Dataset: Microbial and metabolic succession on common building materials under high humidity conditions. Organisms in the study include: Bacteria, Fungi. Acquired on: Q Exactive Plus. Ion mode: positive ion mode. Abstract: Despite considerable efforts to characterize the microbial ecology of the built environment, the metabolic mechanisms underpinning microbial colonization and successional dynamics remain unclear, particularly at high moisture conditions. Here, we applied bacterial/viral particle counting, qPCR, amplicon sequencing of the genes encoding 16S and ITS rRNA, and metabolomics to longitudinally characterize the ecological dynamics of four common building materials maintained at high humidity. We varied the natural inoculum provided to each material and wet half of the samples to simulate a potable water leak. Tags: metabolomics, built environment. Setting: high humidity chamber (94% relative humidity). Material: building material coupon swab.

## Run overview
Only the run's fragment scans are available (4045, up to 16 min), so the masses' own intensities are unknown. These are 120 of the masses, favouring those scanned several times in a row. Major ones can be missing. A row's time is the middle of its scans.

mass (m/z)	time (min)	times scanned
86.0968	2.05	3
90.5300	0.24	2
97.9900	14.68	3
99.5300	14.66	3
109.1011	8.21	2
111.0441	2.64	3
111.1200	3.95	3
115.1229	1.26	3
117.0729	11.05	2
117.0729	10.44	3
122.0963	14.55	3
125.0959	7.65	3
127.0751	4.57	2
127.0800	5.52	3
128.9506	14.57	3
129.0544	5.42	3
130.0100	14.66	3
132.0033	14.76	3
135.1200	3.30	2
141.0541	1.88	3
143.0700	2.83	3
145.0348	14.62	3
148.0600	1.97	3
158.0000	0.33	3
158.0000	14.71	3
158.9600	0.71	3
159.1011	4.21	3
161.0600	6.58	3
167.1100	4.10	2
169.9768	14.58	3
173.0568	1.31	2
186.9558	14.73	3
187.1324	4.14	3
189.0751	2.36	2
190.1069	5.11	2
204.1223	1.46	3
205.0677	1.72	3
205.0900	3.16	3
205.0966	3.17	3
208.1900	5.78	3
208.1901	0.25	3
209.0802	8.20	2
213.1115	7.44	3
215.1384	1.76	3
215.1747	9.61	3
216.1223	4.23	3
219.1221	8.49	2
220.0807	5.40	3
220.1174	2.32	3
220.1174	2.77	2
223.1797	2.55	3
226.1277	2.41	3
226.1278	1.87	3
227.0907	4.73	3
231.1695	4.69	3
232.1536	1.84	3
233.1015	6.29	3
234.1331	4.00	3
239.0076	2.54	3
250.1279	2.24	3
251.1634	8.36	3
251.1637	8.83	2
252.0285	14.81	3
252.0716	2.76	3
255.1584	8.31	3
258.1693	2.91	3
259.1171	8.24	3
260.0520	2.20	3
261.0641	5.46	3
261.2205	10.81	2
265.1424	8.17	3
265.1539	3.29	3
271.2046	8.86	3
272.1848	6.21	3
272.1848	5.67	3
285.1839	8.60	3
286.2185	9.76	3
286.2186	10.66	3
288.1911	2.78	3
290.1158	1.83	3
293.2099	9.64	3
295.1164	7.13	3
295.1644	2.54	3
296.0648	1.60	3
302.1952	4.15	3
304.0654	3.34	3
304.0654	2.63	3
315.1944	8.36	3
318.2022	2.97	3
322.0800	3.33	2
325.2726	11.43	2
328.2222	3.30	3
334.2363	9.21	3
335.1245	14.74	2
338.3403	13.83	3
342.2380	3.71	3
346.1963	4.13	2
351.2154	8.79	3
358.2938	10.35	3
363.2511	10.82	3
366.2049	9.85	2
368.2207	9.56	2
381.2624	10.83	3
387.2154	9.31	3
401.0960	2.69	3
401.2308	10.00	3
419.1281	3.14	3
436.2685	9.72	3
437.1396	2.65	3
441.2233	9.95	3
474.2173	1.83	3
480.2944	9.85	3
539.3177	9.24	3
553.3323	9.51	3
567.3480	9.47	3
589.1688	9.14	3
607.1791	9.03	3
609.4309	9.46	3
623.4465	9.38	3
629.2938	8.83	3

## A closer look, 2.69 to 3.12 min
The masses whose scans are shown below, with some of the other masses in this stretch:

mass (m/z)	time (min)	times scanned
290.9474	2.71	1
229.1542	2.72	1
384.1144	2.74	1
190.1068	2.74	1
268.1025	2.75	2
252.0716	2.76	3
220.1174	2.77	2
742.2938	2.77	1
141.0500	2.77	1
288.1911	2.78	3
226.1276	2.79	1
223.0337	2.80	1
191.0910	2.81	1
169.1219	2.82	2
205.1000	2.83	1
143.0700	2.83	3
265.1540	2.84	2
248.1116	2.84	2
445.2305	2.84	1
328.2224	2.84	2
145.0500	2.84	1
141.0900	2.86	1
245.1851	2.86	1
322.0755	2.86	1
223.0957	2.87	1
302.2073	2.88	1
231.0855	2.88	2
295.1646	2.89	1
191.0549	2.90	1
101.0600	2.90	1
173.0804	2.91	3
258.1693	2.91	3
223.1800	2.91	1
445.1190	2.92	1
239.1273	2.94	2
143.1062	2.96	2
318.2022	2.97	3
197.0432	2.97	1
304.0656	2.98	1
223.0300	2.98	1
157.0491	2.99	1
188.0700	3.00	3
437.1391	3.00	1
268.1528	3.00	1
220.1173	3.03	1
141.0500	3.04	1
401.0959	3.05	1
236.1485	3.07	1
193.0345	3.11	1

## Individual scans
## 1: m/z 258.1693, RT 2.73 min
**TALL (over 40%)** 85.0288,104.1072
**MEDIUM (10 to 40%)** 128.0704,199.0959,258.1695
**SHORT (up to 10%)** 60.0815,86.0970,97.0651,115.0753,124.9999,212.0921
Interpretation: acylcarnitine; CAR 6:1; C13H23NO4; [M+H]+.

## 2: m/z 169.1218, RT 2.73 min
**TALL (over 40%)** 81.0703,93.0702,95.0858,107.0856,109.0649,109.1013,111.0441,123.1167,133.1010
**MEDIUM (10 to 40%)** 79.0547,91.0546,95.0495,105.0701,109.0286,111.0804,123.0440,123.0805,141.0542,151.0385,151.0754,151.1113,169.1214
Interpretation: The ion is C10H17O2+.

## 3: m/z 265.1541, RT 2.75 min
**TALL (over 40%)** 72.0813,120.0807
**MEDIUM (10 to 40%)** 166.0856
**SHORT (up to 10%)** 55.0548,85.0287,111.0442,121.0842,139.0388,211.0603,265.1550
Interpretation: [M+H]+ of C14H20N2O3. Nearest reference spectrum Valylphenylalanine, C(c1ccccc1)C(N=C(O)C(N)C(C)C)C(=O)O; the fit is partial, so an isomer is as likely.

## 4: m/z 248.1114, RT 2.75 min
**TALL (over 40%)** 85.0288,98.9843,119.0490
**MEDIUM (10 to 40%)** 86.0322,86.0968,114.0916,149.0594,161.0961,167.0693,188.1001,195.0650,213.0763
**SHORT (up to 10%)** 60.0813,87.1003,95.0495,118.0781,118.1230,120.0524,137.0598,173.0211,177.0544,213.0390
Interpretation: acylcarnitine; CAR 3:1;O2; C10H17NO6; [M+H]+.

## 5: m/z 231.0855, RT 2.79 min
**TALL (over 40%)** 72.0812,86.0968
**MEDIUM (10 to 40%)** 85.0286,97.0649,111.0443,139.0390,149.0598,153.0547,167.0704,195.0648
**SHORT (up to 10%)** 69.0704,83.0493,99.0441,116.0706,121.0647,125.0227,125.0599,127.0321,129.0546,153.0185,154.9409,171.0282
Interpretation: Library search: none. Formula: undetermined. Precursor loses 2 H2O to 195.0648, CH2O2 + H2O to 167.0704, C6H10O4 to 85.0286. Low-mass fragments fit 153.0547 C8H9O3+, 139.0390 C7H7O3+, 111.0443 C6H7O2+, 85.0286 C4H5O2+, 72.0812 C4H10N+.

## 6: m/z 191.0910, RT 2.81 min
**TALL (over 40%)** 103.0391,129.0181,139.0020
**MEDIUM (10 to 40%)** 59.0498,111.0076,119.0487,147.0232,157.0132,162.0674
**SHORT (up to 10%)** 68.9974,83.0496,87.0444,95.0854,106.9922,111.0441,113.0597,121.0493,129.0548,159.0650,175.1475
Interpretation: The ion is C8H15O5+.

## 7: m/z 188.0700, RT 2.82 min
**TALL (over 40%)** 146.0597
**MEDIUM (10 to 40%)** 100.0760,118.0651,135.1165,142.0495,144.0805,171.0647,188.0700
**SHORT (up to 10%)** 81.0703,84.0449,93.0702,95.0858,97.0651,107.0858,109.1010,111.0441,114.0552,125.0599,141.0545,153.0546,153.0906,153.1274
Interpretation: The ion is C11H10NO2+.

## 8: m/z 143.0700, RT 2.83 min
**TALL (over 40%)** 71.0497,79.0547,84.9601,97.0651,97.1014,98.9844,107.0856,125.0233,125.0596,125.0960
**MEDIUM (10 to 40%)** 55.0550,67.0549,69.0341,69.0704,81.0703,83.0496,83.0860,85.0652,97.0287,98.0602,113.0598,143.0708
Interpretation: The ion is C7H11O3+.

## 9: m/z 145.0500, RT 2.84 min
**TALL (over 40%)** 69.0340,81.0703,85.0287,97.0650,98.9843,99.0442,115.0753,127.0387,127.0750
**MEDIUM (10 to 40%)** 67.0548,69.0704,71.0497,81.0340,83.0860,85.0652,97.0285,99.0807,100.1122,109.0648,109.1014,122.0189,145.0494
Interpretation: The ion is C6H9O4+. Possibly formed in the source.

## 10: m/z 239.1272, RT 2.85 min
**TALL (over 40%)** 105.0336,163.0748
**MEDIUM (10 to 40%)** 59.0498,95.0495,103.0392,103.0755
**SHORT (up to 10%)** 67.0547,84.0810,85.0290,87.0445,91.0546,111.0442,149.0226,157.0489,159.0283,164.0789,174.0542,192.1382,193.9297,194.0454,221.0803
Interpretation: C13H19O4+; most likely C13H18O4 as [M+H]+. No structure assigned.
Possible structures for C13H18O4 [M+H]+ (probability): 2-[2-(2-methoxyethoxy)ethoxy]-1-phenylethanone, COCCOCCOCC(=O)c1ccccc1: 14%; 1-(2-hydroxypropoxy)propan-2-yl benzoate, CC(O)COCC(C)OC(=O)c1ccccc1: 9%; none of these: 77%

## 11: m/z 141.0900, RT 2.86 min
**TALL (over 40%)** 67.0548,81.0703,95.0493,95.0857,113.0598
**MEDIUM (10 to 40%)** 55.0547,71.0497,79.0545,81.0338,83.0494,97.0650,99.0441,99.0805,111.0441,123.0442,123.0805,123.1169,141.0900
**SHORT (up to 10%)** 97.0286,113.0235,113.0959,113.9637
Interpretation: C8H13O2+; most likely C8H12O2 as [M+H]+. No structure assigned.
Possible structures for C8H14O3 [M+H-H2O]+ (probability): 2-Oxooctanoic acid, CCCCCCC(=O)C(=O)O: 10%; 4-keto-n-caprylic acid, CCCCC(=O)CCC(=O)O: 4%; none of these: 86%

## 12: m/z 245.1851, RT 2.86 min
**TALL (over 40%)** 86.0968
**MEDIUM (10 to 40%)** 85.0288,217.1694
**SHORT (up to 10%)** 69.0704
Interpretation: The ion is C12H25N2O3+. Class: Carboxylic acids and derivatives.

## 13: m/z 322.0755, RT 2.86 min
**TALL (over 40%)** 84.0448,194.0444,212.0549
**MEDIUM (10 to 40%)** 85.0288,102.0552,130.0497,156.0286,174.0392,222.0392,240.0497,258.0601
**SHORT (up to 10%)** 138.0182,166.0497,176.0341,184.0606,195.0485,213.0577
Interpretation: C11H16NO10+; most likely C11H15NO10 as [M+H]+. No structure assigned. Class: Carboxylic acids and derivatives.

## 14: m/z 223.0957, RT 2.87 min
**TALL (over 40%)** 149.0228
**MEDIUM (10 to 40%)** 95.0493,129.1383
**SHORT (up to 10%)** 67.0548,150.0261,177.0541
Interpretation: Likely Diethyl phthalate, CCOC(=O)c1ccccc1C(=O)OCC (C12H14O4, [M+H]+). Class: Benzene and substituted derivatives.
Possible structures for C12H14O4 [M+H]+ (probability): Diethyl phthalate, CCOC(=O)c1ccccc1C(=O)OCC: 77%; none of these: 23%

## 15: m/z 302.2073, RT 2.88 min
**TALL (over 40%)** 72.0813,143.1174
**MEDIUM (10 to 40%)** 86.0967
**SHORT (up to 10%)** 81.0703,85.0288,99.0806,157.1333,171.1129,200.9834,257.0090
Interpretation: C14H28N3O4+; most likely C14H27N3O4 as [M+H]+. No structure assigned.
Possible structures for C14H27N3O4 [M+H]+ (probability): Ala-Val-Ile, CCC(C)C(NC(=O)C(NC(=O)C(C)N)C(C)C)C(=O)O: 17%; Ala-Val-Leu, CC(C)CC(NC(=O)C(NC(=O)C(C)N)C(C)C)C(=O)O: 12%; none of these: 71%

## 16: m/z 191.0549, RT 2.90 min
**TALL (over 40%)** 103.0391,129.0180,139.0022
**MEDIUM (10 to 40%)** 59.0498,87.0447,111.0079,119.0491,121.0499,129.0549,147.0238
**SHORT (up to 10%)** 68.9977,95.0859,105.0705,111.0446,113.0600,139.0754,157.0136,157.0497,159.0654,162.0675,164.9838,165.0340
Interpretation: C7H11O6+; most likely C7H10O6 as [M+H]+. No structure assigned.

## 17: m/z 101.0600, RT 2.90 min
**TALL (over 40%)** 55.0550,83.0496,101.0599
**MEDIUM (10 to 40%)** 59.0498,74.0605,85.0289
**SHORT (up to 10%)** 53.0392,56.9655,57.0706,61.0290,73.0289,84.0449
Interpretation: C5H9O2+; most likely C5H8O2 as [M+H]+. No structure assigned.
Possible structures for C5H8O2 [M+H]+ (probability): Acetylacetone, CC(=O)CC(C)=O: 35%; 4-Oxopentanal, CC(=O)CCC=O: 10%; Glutaraldehyde, O=CCCCC=O: 9%; none of these: 46%

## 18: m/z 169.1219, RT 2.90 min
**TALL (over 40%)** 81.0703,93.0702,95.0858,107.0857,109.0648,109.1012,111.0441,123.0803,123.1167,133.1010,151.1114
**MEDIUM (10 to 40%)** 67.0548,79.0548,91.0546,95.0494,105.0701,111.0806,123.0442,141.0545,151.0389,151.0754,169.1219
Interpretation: The ion is C10H17O2+.

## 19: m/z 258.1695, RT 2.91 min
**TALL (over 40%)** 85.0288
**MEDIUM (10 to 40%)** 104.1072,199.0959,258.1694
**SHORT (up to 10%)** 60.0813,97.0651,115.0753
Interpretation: CAR 6:1, C13H23NO4, [M+H]+; acylcarnitine by its class-specific fragments.

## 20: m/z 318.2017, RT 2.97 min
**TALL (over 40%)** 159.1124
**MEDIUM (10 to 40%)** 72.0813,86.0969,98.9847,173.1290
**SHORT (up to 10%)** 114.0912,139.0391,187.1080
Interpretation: C14H28N3O5+; most likely C14H27N3O5 as [M+H]+. No structure assigned. Class: Carboxylic acids and derivatives.
Possible structures for C14H27N3O5 [M+H]+ (probability): Ser-Val-Leu, CC(C)CC(NC(=O)C(NC(=O)C(N)CO)C(C)C)C(=O)O: 15%; Ser-Val-Ile, CCC(C)C(NC(=O)C(NC(=O)C(N)CO)C(C)C)C(=O)O: 12%; none of these: 73%

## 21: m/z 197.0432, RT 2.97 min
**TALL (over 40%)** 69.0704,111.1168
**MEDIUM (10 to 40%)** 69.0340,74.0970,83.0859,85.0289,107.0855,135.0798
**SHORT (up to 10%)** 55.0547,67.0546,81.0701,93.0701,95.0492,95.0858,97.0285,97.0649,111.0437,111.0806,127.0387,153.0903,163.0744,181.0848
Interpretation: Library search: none. Formula: undetermined. Low-mass fragments fit 97.0649 C6H9O+, 93.0701 C7H9+, 85.0289 C4H5O2+, 69.0704 C5H9+, 69.0340 C4H5O+.

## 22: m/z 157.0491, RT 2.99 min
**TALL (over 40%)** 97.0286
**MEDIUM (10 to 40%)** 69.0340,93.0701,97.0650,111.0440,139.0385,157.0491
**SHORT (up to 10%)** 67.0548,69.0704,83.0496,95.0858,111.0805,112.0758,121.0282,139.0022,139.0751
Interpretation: The ion is C7H9O4+.

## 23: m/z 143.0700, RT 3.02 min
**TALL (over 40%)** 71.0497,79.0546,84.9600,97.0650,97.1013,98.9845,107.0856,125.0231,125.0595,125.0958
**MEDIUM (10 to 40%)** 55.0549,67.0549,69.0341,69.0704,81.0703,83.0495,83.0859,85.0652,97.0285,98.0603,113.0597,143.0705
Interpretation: C7H11O3+; most likely C7H10O3 as [M+H]+. No structure assigned.

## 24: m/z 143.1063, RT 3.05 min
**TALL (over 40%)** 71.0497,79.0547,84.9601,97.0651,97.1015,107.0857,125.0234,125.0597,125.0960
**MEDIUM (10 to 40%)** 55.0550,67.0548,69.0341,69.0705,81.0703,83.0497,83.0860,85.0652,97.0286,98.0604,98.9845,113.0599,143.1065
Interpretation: C8H15O2+; most likely C8H14O2 as [M+H]+. No structure assigned.

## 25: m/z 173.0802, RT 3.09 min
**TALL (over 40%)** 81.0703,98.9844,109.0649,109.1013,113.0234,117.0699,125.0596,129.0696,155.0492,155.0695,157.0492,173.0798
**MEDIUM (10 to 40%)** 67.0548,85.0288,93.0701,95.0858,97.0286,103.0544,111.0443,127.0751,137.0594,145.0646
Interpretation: The ion is C8H13O4+.

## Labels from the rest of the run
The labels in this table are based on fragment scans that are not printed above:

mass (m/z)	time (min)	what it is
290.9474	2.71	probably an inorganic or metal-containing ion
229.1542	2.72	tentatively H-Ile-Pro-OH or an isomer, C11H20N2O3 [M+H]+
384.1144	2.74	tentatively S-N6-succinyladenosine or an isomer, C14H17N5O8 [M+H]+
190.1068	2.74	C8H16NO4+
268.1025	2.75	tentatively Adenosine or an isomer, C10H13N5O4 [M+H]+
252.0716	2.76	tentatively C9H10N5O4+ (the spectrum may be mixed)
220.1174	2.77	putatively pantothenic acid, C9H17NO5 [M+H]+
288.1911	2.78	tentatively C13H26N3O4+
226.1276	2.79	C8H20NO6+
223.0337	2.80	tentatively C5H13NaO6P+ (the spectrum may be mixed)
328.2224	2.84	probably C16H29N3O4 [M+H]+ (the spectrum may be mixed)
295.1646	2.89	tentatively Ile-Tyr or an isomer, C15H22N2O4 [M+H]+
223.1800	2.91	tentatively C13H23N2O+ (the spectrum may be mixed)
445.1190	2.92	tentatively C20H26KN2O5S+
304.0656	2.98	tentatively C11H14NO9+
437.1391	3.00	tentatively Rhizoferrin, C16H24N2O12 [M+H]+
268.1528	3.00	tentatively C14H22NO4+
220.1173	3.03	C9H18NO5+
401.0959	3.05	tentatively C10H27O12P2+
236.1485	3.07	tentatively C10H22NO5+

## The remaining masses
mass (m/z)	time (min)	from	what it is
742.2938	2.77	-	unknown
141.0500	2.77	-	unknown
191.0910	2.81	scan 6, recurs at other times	C8H15O5+ (perhaps background, or a peak's tail)
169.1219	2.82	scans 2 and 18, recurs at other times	C10H17O2+ (perhaps background, or a peak's tail)
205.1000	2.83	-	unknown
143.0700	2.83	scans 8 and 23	probably C7H10O3 [M+H]+
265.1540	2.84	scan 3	tentatively Valylphenylalanine or an isomer, C14H20N2O3 [M+H]+
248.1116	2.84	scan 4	CAR 3:1;O2, C10H17NO6 [M+H]+
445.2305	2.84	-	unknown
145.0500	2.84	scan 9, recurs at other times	C6H9O4+ (perhaps background, or a peak's tail)
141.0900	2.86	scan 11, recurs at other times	probably C8H12O2 [M+H]+ (perhaps background, or a peak's tail)
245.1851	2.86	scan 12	C12H25N2O3+
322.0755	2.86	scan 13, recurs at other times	probably C11H15NO10 [M+H]+ (perhaps background, or a peak's tail)
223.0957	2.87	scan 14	likely Diethyl phthalate, C12H14O4 [M+H]+, usually a lab contaminant
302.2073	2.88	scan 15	probably C14H27N3O4 [M+H]+
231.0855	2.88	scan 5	unknown
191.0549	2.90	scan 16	probably C7H10O6 [M+H]+
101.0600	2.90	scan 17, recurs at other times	probably C5H8O2 [M+H]+ (perhaps background, or a peak's tail)
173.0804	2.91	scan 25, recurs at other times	C8H13O4+ (perhaps background, or a peak's tail)
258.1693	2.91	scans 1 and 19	CAR 6:1, C13H23NO4 [M+H]+
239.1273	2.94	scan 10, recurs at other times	probably C13H18O4 [M+H]+ (perhaps background, or a peak's tail)
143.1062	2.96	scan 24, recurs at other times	probably C8H14O2 [M+H]+ (perhaps background, or a peak's tail)
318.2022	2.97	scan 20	probably C14H27N3O5 [M+H]+
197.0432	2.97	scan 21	unknown
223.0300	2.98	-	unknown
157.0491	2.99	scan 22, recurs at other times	C7H9O4+ (perhaps background, or a peak's tail)
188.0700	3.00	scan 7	C11H10NO2+
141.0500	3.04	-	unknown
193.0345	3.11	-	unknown